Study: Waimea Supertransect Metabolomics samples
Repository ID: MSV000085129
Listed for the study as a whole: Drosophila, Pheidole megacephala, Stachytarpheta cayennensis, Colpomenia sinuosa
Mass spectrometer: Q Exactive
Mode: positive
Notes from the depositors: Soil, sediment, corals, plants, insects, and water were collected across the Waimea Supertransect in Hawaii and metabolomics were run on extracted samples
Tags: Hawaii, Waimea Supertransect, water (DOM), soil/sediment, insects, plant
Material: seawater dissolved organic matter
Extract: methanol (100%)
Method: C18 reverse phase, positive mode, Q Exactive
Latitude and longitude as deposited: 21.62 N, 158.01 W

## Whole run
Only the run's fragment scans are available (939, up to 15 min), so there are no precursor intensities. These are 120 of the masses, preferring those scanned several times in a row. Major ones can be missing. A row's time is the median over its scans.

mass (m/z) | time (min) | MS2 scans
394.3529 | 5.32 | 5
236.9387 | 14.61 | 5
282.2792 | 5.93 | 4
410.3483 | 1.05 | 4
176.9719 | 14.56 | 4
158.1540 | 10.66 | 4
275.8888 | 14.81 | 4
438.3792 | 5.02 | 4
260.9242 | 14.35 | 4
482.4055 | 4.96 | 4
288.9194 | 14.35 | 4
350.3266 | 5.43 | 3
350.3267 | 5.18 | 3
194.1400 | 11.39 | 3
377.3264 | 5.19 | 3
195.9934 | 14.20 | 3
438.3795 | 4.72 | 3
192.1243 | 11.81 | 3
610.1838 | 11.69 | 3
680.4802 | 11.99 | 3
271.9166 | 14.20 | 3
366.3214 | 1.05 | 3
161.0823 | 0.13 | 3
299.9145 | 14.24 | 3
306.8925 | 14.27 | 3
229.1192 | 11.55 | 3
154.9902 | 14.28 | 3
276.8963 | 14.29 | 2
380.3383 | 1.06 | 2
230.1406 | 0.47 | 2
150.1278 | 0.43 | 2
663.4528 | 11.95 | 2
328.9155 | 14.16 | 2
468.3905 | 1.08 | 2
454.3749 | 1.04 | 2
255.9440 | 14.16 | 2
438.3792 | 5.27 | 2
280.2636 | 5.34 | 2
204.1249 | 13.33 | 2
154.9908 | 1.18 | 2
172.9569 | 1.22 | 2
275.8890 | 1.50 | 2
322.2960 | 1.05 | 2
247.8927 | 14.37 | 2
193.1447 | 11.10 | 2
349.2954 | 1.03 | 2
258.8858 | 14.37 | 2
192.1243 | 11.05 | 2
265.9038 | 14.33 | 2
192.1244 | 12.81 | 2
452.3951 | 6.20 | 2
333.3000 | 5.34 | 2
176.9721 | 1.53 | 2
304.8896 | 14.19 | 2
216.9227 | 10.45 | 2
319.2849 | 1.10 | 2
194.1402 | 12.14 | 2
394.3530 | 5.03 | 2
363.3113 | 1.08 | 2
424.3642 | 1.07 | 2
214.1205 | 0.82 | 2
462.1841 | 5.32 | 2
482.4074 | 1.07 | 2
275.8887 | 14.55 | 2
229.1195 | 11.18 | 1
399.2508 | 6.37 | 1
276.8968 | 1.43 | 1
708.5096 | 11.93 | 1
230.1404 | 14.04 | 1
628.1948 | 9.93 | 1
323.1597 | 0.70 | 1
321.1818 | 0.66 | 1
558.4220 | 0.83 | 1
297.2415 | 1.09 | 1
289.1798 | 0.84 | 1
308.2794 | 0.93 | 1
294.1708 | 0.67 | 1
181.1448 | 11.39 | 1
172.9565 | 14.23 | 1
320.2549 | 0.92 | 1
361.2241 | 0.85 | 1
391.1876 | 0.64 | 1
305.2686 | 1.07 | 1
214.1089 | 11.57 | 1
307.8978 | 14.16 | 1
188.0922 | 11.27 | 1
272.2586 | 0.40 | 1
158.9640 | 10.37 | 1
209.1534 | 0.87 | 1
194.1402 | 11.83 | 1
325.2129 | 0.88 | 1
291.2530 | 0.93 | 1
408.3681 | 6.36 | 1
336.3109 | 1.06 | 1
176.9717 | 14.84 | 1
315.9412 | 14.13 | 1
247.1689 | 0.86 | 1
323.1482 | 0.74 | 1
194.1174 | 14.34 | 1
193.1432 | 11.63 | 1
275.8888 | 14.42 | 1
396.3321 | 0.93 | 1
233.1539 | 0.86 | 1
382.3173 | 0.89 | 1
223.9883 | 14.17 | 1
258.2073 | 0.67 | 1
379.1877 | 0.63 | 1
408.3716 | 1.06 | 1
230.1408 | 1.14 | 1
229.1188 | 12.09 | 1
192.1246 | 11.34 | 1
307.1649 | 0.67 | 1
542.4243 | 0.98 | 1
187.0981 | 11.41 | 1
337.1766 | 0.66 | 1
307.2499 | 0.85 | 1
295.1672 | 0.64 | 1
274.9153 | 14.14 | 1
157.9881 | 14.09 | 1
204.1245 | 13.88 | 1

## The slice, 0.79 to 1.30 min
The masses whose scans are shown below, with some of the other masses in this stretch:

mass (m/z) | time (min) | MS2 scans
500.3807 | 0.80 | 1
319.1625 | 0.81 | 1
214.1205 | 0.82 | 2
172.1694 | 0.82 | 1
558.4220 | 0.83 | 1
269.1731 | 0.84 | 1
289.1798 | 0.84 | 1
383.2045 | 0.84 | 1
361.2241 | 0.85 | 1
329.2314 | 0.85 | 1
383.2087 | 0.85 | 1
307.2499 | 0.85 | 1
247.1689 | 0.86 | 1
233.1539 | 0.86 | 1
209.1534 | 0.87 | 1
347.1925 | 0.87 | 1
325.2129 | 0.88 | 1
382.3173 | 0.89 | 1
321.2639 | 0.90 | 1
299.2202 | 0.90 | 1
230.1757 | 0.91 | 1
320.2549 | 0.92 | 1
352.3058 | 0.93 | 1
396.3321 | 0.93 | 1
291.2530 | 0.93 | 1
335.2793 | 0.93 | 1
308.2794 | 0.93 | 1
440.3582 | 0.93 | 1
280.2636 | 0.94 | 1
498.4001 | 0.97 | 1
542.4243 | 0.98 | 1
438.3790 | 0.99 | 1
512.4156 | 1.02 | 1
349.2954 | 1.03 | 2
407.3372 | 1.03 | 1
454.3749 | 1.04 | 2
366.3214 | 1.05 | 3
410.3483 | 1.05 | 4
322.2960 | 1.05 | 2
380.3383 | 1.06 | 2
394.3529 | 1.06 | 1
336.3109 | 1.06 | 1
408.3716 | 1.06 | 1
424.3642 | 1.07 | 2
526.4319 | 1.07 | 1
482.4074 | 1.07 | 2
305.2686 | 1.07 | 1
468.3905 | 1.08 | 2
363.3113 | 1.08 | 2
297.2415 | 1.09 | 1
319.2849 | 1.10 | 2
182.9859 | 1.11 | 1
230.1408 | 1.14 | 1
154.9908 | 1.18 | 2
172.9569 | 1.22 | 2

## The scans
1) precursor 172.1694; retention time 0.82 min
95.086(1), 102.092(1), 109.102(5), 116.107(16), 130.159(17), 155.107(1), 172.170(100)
Ion C10H22NO+, likely [M+H]+ of C10H21NO; structure open. (p = 0.97).
Assigned peaks: 109.102 = C8H13+ | 116.107 = C6H14NO+ (loss of C4H8) | 130.159 = C8H20N+ (loss of C2H2O) | 172.170 = precursor

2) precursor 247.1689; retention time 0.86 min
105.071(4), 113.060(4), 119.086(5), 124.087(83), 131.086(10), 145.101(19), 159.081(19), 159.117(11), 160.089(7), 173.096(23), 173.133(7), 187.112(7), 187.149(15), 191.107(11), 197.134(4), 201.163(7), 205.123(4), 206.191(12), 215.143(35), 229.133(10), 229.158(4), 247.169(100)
Possibly a dimer of the ion at 124.087. Mass differences fit CH4O to 215.143, C4H8 to 191.107, C2H4O2 to 187.149. Small ions: 173.133 C13H17+, 159.117 C12H15+, 145.101 C11H13+, 131.086 C10H11+, 124.087 C6H10N3+, 119.086 C9H11+.

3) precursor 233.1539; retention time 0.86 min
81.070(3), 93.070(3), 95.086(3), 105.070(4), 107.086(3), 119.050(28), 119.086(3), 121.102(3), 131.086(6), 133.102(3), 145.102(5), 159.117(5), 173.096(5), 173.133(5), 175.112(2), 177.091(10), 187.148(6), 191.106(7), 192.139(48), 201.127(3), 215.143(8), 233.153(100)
The ion is C15H21O2+. (p = 1.00).
Assigned peaks: 81.070 = C6H9+ | 93.070 = C7H9+ | 95.086 = C7H11+ | 105.070 = C8H9+ | 107.086 = C8H11+ | 119.050 = C8H7O+ | 119.086 = C9H11+ | 121.102 = C9H13+ | 131.086 = C10H11+ | 133.102 = C10H13+ | 145.102 = C11H13+ (loss of C4H8O2) | 159.117 = C12H15+ (loss of C3H6O2) | 173.096 = C12H13O+ (loss of C3H8O) | 173.133 = C13H17+ (loss of C2H4O2) | 177.091 = C11H13O2+ (loss of C4H8) | 187.148 = C14H19+ (loss of CH2O2) | 233.153 = precursor

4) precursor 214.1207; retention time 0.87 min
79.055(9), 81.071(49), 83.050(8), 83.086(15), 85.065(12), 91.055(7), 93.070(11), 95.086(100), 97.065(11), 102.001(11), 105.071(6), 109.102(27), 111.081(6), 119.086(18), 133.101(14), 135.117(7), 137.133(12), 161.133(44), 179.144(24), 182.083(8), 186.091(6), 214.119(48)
Tentative composition C12H17NNaO+. (p = 0.59).
Assigned peaks: 79.055 = C6H7+ | 81.071 = C6H9+ | 83.050 = C5H7O+ | 83.086 = C6H11+ | 85.065 = C5H9O+ | 91.055 = C7H7+ | 93.070 = C7H9+ | 95.086 = C7H11+ | 97.065 = C6H9O+ | 105.071 = C8H9+ | 109.102 = C8H13+ | 111.081 = C7H11O+ | 119.086 = C9H11+ (loss of C3H6NNaO) | 133.101 = C10H13+ (loss of C2H4NNaO) | 135.117 = C10H15+ (loss of C2H2NNaO) | 137.133 = C10H17+ (loss of C2NNaO) | 161.133 = C12H17+ (loss of NNaO) | 214.119 = precursor

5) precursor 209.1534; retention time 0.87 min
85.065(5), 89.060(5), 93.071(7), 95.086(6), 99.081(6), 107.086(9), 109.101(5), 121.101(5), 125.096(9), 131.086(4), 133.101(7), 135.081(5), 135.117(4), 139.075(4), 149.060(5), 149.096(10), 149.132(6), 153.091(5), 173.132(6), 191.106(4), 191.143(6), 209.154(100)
The ion is C13H21O2+. (p = 1.00).
Assigned peaks: 85.065 = C5H9O+ | 93.071 = C7H9+ | 95.086 = C7H11+ | 99.081 = C6H11O+ | 107.086 = C8H11+ | 109.101 = C8H13+ | 121.101 = C9H13+ (loss of C4H8O2) | 125.096 = C8H13O+ (loss of C5H8O) | 131.086 = C10H11+ | 133.101 = C10H13+ (loss of C3H8O2) | 135.081 = C9H11O+ (loss of C4H10O) | 135.117 = C10H15+ (loss of C3H6O2) | 139.075 = C8H11O2+ (loss of C5H10) | 149.096 = C10H13O+ (loss of C3H8O) | 149.132 = C11H17+ (loss of C2H4O2) | 153.091 = C9H13O2+ (loss of C4H8) | 173.132 = C13H17+ (loss of 2 H2O) | 209.154 = precursor

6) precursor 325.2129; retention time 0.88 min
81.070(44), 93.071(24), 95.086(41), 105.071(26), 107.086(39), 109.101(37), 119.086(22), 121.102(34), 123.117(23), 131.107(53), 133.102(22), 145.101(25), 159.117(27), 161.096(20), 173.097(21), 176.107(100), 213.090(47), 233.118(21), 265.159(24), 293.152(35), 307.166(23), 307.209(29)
Tentative composition C15H34O5P+. This scan alone may not settle the call. (p = 0.75).
Assigned peaks: 81.070 = C6H9+ | 93.071 = C7H9+ | 95.086 = C7H11+ | 105.071 = C8H9+ | 107.086 = C8H11+ | 109.101 = C8H13+ | 119.086 = C9H11+ | 121.102 = C9H13+ | 123.117 = C9H15+ | 131.107 = C7H15O2+ | 133.102 = C10H13+ | 145.101 = C11H13+ | 159.117 = C12H15+ | 161.096 = C11H13O+ | 213.090 = C7H18O5P+

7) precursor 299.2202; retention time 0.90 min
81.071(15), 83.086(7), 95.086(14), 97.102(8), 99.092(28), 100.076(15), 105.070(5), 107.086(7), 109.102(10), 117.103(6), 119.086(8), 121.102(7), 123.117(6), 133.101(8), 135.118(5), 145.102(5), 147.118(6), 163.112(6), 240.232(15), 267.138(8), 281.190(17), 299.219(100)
Small ions: 123.117 C9H15+, 121.102 C9H13+, 109.102 C8H13+, 107.086 C8H11+, 99.092 C5H11N2+, 97.102 C7H13+, 95.086 C7H11+, 83.086 C6H11+, 81.071 C6H9+.

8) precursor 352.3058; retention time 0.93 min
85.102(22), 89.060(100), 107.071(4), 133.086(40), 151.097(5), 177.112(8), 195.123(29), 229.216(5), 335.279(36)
Ion C18H42NO5+, likely [M+NH4]+ of C18H38O5; structure open. (p = 0.99).
Assigned peaks: 85.102 = C6H13+ | 107.071 = C4H11O3+ | 151.097 = C6H15O4+ | 195.123 = C8H19O5+ | 335.279 = C18H39O5+ (loss of NH3)
Structure candidates for C18H38O5 [M+NH4]+, most likely first: 37% 2-[2-[2-(2-decoxyethoxy)ethoxy]ethoxy]ethanol, CCCCCCCCCCOCCOCCOCCOCCO | 5% 2-[2-[2-[2-(8-methylnonoxy)ethoxy]ethoxy]ethoxy]ethanol, CC(C)CCCCCCCOCCOCCOCCOCCO | 58% something else

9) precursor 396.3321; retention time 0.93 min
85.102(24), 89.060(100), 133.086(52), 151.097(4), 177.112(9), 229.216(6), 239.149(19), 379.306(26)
Tentatively 2-[2-[2-[2-(2-decoxyethoxy)ethoxy]ethoxy]ethoxy]ethanol, CCCCCCCCCCOCCOCCOCCOCCOCCO or a related isomer (C20H42O6, [M+NH4]+). (p = 0.51). Class: Organooxygen compounds.
Assigned peaks: 85.102 = C6H13+ | 89.060 = C4H9O2+ | 133.086 = C6H13O3+ | 177.112 = C8H17O4+ | 239.149 = C10H23O6+ | 379.306 = C20H43O6+ (loss of NH3)

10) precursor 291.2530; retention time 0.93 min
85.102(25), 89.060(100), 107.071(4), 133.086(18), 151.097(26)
The ion is C16H35O4+. (p = 1.00). Class: Organooxygen compounds.
Assigned peaks: 85.102 = C6H13+ | 151.097 = C6H15O4+

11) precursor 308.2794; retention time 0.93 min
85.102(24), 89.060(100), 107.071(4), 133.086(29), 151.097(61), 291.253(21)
Tentatively 2-[2-(2-decoxyethoxy)ethoxy]ethanol, CCCCCCCCCCOCCOCCOCCO or a related isomer (C16H34O4, [M+NH4]+). (p = 0.56).
Assigned peaks: 85.102 = C6H13+ | 107.071 = C4H11O3+ | 151.097 = C6H15O4+ | 291.253 = C16H35O4+ (loss of NH3)

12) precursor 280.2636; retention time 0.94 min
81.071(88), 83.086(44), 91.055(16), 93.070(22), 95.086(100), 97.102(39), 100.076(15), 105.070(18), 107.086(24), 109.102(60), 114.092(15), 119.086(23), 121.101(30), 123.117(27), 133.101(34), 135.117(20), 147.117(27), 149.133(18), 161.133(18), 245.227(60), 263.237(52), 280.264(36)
The ion is C18H34NO+. (p = 0.99).
Assigned peaks: 81.071 = C6H9+ | 83.086 = C6H11+ | 91.055 = C7H7+ | 93.070 = C7H9+ | 95.086 = C7H11+ | 97.102 = C7H13+ | 100.076 = C5H10NO+ | 105.070 = C8H9+ | 107.086 = C8H11+ | 109.102 = C8H13+ | 114.092 = C6H12NO+ | 119.086 = C9H11+ | 121.101 = C9H13+ | 123.117 = C9H15+ | 133.101 = C10H13+ | 135.117 = C10H15+ | 147.117 = C11H15+ | 149.133 = C11H17+ | 245.227 = C18H29+ (loss of H2O + NH3) | 263.237 = C18H31O+ (loss of NH3) | 280.264 = precursor

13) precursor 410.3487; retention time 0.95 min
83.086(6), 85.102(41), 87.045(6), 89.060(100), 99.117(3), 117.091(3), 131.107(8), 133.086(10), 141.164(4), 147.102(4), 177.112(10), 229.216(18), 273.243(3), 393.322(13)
Tentatively 2-[2-[2-[2-(2-undecoxyethoxy)ethoxy]ethoxy]ethoxy]ethanol, CCCCCCCCCCCOCCOCCOCCOCCOCCO or a related isomer (C21H44O6, [M+NH4]+). (p = 0.51).
Assigned peaks: 83.086 = C6H11+ | 85.102 = C6H13+ | 87.045 = C4H7O2+ | 131.107 = C7H15O2+ | 393.322 = C21H45O6+ (loss of NH3)

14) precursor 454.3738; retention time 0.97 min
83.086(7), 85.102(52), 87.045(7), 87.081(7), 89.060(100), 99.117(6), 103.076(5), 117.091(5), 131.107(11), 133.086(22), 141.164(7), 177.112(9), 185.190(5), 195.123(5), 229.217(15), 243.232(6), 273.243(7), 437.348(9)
Tentatively CCCCCCCCCCCOCCOCCOCCOCCOCCOCCO or a related isomer (C23H48O7, [M+NH4]+). (p = 0.51). Class: Organooxygen compounds.
Assigned peaks: 83.086 = C6H11+ | 85.102 = C6H13+ | 87.045 = C4H7O2+ | 87.081 = C5H11O+ | 89.060 = C4H9O2+ | 99.117 = C7H15+ | 103.076 = C5H11O2+ | 117.091 = C6H13O2+ | 131.107 = C7H15O2+ | 133.086 = C6H13O3+ | 141.164 = C10H21+ | 177.112 = C8H17O4+ | 185.190 = C12H25O+ | 195.123 = C8H19O5+ | 229.217 = C14H29O2+ | 243.232 = C15H31O2+ | 437.348 = C23H49O7+ (loss of NH3)

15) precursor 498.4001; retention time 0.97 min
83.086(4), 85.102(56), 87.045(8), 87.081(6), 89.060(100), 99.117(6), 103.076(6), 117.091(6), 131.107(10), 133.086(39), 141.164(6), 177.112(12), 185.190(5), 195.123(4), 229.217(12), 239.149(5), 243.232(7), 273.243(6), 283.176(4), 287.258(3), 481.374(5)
Tentatively CCCCCCCCCCCOCCOCCOCCOCCOCCOCCOCCO or a related isomer (C25H52O8, [M+NH4]+). (p = 0.51).
Assigned peaks: 83.086 = C6H11+ | 85.102 = C6H13+ | 87.045 = C4H7O2+ | 87.081 = C5H11O+ | 89.060 = C4H9O2+ | 99.117 = C7H15+ | 103.076 = C5H11O2+ | 117.091 = C6H13O2+ | 131.107 = C7H15O2+ | 133.086 = C6H13O3+ | 141.164 = C10H21+ | 177.112 = C8H17O4+ | 185.190 = C12H25O+ | 229.217 = C14H29O2+ | 239.149 = C10H23O6+ | 243.232 = C15H31O2+ | 273.243 = C16H33O3+ | 481.374 = C25H53O8+ (loss of NH3)

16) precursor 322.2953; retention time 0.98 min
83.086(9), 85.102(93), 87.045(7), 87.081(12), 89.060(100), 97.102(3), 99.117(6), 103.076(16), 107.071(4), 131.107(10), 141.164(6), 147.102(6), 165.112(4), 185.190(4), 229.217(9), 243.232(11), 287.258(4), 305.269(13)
Ion C17H40NO4+, likely [M+NH4]+ of C17H36O4; structure open. (p = 0.98).
Assigned peaks: 83.086 = C6H11+ | 85.102 = C6H13+ | 87.045 = C4H7O2+ | 87.081 = C5H11O+ | 99.117 = C7H15+ | 103.076 = C5H11O2+ | 131.107 = C7H15O2+ | 141.164 = C10H21+ | 147.102 = C7H15O3+ | 229.217 = C14H29O2+ | 243.232 = C15H31O2+ | 287.258 = C17H35O3+ (loss of H2O + NH3) | 305.269 = C17H37O4+ (loss of NH3)
Structure candidates for C17H36O4 [M+NH4]+, most likely first: 16% CCCCCCCCCCOCCOCCOCC(C)O (in silico) | 84% something else

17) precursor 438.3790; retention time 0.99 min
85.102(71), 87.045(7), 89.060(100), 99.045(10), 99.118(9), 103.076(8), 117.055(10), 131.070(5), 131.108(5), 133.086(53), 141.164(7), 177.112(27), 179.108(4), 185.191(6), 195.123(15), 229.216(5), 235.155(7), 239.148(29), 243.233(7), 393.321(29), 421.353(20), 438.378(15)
Ion C23H52NO6+, likely [M+NH4]+ of C23H48O6; structure open. (p = 0.94).
Assigned peaks: 85.102 = C6H13+ | 87.045 = C4H7O2+ | 99.045 = C5H7O2+ | 99.118 = C7H15+ | 103.076 = C5H11O2+ | 117.055 = C5H9O3+ | 131.070 = C6H11O3+ | 131.108 = C7H15O2+ | 141.164 = C10H21+ | 185.191 = C12H25O+ | 195.123 = C8H19O5+ | 229.216 = C14H29O2+ | 235.155 = C11H23O5+ | 421.353 = C23H49O6+ (loss of NH3) | 438.378 = precursor

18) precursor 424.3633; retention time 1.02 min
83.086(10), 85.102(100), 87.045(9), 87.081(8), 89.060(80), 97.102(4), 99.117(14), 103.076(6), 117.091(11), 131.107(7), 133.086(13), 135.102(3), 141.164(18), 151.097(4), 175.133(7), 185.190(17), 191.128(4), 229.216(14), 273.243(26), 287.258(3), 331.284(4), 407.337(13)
Likely Laureth-5, CCCCCCCCCCCCOCCOCCOCCOCCOCCO or a close isomer (C22H46O6, [M+NH4]+). (p = 0.71).
Assigned peaks: 83.086 = C6H11+ | 85.102 = C6H13+ | 87.045 = C4H7O2+ | 87.081 = C5H11O+ | 99.117 = C7H15+ | 103.076 = C5H11O2+ | 117.091 = C6H13O2+ | 131.107 = C7H15O2+ | 141.164 = C10H21+ | 175.133 = C9H19O3+ | 185.190 = C12H25O+ | 229.216 = C14H29O2+ | 407.337 = C22H47O6+ (loss of NH3)

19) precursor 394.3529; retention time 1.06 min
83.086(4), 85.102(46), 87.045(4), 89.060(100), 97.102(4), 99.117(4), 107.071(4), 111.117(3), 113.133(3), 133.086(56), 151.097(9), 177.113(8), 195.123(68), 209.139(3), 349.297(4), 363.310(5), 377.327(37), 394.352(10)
Ion C21H48NO5+, likely [M+NH4]+ of C21H44O5; structure open. (p = 0.99). Class: Organooxygen compounds.
Assigned peaks: 83.086 = C6H11+ | 85.102 = C6H13+ | 87.045 = C4H7O2+ | 99.117 = C7H15+ | 151.097 = C6H15O4+ | 195.123 = C8H19O5+ | 349.297 = C19H41O5+ (loss of C2H7N) | 377.327 = C21H45O5+ (loss of NH3) | 394.352 = precursor
Structure candidates for C21H44O5 [M+NH4]+, most likely first: 22% 2-[2-[2-(2-tridecoxyethoxy)ethoxy]ethoxy]ethanol, CCCCCCCCCCCCCOCCOCCOCCOCCO | 11% 2-[2-[2-[2-(11-methyldodecoxy)ethoxy]ethoxy]ethoxy]ethanol, CC(C)CCCCCCCCCCOCCOCCOCCOCCO | 3% CCCCCCCCCC(C)CCOCCOCCOCCOCCO (in silico) | 64% something else

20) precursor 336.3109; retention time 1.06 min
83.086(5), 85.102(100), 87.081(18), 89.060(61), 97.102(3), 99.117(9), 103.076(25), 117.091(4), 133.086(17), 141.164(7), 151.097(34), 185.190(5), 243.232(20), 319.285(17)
Tentatively Triethylene Glycol Monododecyl Ether, CCCCCCCCCCCCOCCOCCOCCO or a related isomer (C18H38O4, [M+NH4]+). (p = 0.69).
Assigned peaks: 83.086 = C6H11+ | 85.102 = C6H13+ | 87.081 = C5H11O+ | 99.117 = C7H15+ | 103.076 = C5H11O2+ | 141.164 = C10H21+ | 151.097 = C6H15O4+ | 243.232 = C15H31O2+ | 319.285 = C18H39O4+ (loss of NH3)

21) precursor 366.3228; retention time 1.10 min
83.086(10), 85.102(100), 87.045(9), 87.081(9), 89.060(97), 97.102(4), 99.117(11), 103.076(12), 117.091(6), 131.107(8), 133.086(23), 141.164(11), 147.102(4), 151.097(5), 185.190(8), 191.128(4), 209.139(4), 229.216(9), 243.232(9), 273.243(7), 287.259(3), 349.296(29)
Ion C19H44NO5+, likely [M+NH4]+ of C19H40O5; structure open. (p = 0.99). Class: Organooxygen compounds.
Assigned peaks: 83.086 = C6H11+ | 85.102 = C6H13+ | 87.045 = C4H7O2+ | 87.081 = C5H11O+ | 97.102 = C7H13+ | 99.117 = C7H15+ | 103.076 = C5H11O2+ | 117.091 = C6H13O2+ | 131.107 = C7H15O2+ | 141.164 = C10H21+ | 147.102 = C7H15O3+ | 151.097 = C6H15O4+ | 185.190 = C12H25O+ | 209.139 = C9H21O5+ | 273.243 = C16H33O3+ | 349.296 = C19H41O5+ (loss of NH3)

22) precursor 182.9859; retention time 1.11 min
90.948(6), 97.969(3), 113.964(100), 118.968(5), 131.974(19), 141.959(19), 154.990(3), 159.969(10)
Reads as inorganic or metal-containing ion. (p = 0.80)

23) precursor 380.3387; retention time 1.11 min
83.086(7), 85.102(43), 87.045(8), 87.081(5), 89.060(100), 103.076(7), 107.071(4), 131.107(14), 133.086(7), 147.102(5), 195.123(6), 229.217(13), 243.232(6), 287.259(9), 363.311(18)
3,6,9,12-Tetraoxatetracosan-1-ol, CCCCCCCCCCCCOCCOCCOCCOCCO or a close isomer (C20H42O5, [M+NH4]+). (p = 0.92).
Assigned peaks: 83.086 = C6H11+ | 85.102 = C6H13+ | 87.045 = C4H7O2+ | 87.081 = C5H11O+ | 103.076 = C5H11O2+ | 107.071 = C4H11O3+ | 131.107 = C7H15O2+ | 147.102 = C7H15O3+ | 195.123 = C8H19O5+ | 287.259 = C17H35O3+ | 363.311 = C20H43O5+ (loss of NH3)
Structure candidates for C20H42O5 [M+NH4]+, most likely first: 16% 3,6,9,12-Tetraoxatetracosan-1-ol, CCCCCCCCCCCCOCCOCCOCCOCCO | 7% CCCCCCCCCCOCCOCCOCC(C)OCC(C)O (in silico) | 77% something else

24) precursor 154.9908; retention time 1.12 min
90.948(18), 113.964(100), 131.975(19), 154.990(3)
Reads as inorganic or metal-containing ion. (p = 0.80)

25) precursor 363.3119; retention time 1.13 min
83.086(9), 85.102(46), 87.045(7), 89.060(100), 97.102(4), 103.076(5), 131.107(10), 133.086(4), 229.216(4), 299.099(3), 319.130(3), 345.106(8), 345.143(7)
Comes out with scan 23, and the two masses fit one molecule, C20H42O5, as [M+NH4]+ there and [M+H]+ here. The ion is then C20H43O5+.
Assigned peaks: 83.086 = C6H11+ | 85.102 = C6H13+ | 87.045 = C4H7O2+ | 97.102 = C7H13+ | 103.076 = C5H11O2+ | 131.107 = C7H15O2+

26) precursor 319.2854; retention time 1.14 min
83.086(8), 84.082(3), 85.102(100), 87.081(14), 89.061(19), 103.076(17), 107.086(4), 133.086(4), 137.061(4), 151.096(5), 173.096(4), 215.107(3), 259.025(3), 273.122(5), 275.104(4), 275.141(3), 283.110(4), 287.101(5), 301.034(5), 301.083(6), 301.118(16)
Elutes with scan 20, and together they fit one molecule, C18H38O4, as [M+NH4]+ there and [M+H]+ here. That would make the ion C18H39O4+.
Assigned peaks: 83.086 = C6H11+ | 85.102 = C6H13+ | 87.081 = C5H11O+ | 103.076 = C5H11O2+ | 107.086 = C8H11+

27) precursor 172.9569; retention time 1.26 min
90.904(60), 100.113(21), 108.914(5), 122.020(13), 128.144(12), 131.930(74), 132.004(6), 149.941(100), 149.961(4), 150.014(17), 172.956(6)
Reads as inorganic or metal-containing ion. (p = 0.80)

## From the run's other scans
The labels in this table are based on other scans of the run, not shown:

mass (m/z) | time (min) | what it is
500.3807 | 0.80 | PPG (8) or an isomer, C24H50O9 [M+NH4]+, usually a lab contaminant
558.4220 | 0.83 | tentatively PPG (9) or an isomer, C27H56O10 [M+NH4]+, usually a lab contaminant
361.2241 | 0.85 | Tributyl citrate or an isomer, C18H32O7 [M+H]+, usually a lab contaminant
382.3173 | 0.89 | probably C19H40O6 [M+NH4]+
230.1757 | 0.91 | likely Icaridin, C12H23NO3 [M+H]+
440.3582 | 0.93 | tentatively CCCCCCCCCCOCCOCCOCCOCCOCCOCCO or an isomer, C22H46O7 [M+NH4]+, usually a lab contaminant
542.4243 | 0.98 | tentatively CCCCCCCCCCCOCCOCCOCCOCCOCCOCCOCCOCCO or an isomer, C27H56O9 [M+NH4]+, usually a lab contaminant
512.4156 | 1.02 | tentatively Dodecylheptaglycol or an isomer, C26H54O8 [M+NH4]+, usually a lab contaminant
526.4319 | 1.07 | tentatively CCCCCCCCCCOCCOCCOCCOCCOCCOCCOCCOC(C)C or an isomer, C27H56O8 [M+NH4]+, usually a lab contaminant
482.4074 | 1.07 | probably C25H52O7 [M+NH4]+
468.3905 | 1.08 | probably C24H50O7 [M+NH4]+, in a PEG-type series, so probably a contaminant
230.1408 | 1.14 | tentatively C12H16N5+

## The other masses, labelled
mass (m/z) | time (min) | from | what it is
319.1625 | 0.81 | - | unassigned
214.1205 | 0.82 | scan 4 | tentatively C12H17NNaO+
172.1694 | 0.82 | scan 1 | probably C10H21NO [M+H]+
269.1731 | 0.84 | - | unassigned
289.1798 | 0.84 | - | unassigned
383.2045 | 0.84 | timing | probably [M+Na]+ of the molecule that gives 361.2241 (Tributyl citrate or an isomer), usually a lab contaminant
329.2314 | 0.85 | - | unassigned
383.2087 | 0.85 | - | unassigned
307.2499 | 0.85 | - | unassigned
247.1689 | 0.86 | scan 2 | unassigned
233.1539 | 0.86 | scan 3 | C15H21O2+
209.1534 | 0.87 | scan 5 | C13H21O2+
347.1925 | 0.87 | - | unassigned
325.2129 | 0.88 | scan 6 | tentatively C15H34O5P+
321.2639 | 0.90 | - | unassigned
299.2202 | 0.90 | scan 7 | unassigned
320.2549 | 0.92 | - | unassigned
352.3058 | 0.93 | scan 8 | probably C18H38O5 [M+NH4]+
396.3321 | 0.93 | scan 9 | tentatively 2-[2-[2-[2-(2-decoxyethoxy)ethoxy]ethoxy]ethoxy]ethanol or an isomer, C20H42O6 [M+NH4]+, usually a lab contaminant
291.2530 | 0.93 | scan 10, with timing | probably [M+H]+ of the molecule that gives 308.2794 (tentatively 2-[2-(2-decoxyethoxy)ethoxy]ethanol or an isomer), usually a lab contaminant
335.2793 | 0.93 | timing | probably [M+H]+ of the molecule that gives 352.3058 (C18H38O5)
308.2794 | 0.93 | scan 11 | tentatively 2-[2-(2-decoxyethoxy)ethoxy]ethanol or an isomer, C16H34O4 [M+NH4]+, usually a lab contaminant
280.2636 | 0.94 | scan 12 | C18H34NO+
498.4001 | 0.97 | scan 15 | tentatively CCCCCCCCCCCOCCOCCOCCOCCOCCOCCOCCO or an isomer, C25H52O8 [M+NH4]+, usually a lab contaminant
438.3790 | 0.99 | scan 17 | probably C23H48O6 [M+NH4]+
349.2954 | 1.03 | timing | probably [M+H]+ of the molecule that gives 366.3214 (C19H40O5), in a PEG-type series, so probably a contaminant
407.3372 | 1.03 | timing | probably [M+H]+ of the molecule that gives 424.3642 (likely Laureth-5 or an isomer), usually a lab contaminant
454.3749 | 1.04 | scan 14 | tentatively CCCCCCCCCCCOCCOCCOCCOCCOCCOCCO or an isomer, C23H48O7 [M+NH4]+, usually a lab contaminant
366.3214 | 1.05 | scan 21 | probably C19H40O5 [M+NH4]+, in a PEG-type series, so probably a contaminant
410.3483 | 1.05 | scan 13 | tentatively 2-[2-[2-[2-(2-undecoxyethoxy)ethoxy]ethoxy]ethoxy]ethanol or an isomer, C21H44O6 [M+NH4]+, usually a lab contaminant
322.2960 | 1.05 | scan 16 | probably C17H36O4 [M+NH4]+, in a PEG-type series, so probably a contaminant
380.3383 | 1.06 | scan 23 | 3,6,9,12-Tetraoxatetracosan-1-ol or an isomer, C20H42O5 [M+NH4]+, usually a lab contaminant
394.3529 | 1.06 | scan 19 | probably C21H44O5 [M+NH4]+
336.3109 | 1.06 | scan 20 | tentatively Triethylene Glycol Monododecyl Ether or an isomer, C18H38O4 [M+NH4]+, usually a lab contaminant
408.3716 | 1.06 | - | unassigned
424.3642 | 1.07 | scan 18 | likely Laureth-5 or an isomer, C22H46O6 [M+NH4]+, usually a lab contaminant
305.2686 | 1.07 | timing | probably [M+H]+ of the molecule that gives 322.2960 (C17H36O4), in a PEG-type series, so probably a contaminant
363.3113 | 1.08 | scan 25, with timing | probably [M+H]+ of the molecule that gives 380.3383 (3,6,9,12-Tetraoxatetracosan-1-ol or an isomer), usually a lab contaminant
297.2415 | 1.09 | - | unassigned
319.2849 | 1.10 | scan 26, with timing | probably [M+H]+ of the molecule that gives 336.3109 (tentatively Triethylene Glycol Monododecyl Ether or an isomer), usually a lab contaminant
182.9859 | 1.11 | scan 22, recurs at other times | probably an inorganic or metal-containing ion (perhaps background, or a peak's tail)
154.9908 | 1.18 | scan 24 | probably an inorganic or metal-containing ion
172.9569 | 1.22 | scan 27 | probably an inorganic or metal-containing ion

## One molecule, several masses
- At 0.85 min, 2 masses probably come from one molecule, Tributyl citrate or an isomer (C18H32O7), usually a lab contaminant: 361.2241 [M+H]+ and 383.2045 [M+Na]+.
- At 0.93 min, 2 masses probably come from one molecule, C18H38O5: 352.3058 [M+NH4]+ and 335.2793 [M+H]+.
- At 0.93 min, 2 masses probably come from one molecule, tentatively 2-[2-(2-decoxyethoxy)ethoxy]ethanol or an isomer (C16H34O4), usually a lab contaminant: 308.2794 [M+NH4]+ and 291.2530 [M+H]+.
- At 1.05 min, 2 masses probably come from one molecule, C19H40O5, in a PEG-type series, so probably a contaminant: 366.3214 [M+NH4]+ and 349.2954 [M+H]+.
- At 1.05 min, 2 masses probably come from one molecule, C17H36O4, in a PEG-type series, so probably a contaminant: 322.2960 [M+NH4]+ and 305.2686 [M+H]+.
- At 1.06 min, 2 masses probably come from one molecule, 3,6,9,12-Tetraoxatetracosan-1-ol or an isomer (C20H42O5), usually a lab contaminant: 380.3383 [M+NH4]+ and 363.3113 [M+H]+.
- At 1.06 min, 2 masses probably come from one molecule, tentatively Triethylene Glycol Monododecyl Ether or an isomer (C18H38O4), usually a lab contaminant: 336.3109 [M+NH4]+ and 319.2849 [M+H]+.
- At 1.07 min, 2 masses probably come from one molecule, likely Laureth-5 or an isomer (C22H46O6), usually a lab contaminant: 424.3642 [M+NH4]+ and 407.3372 [M+H]+.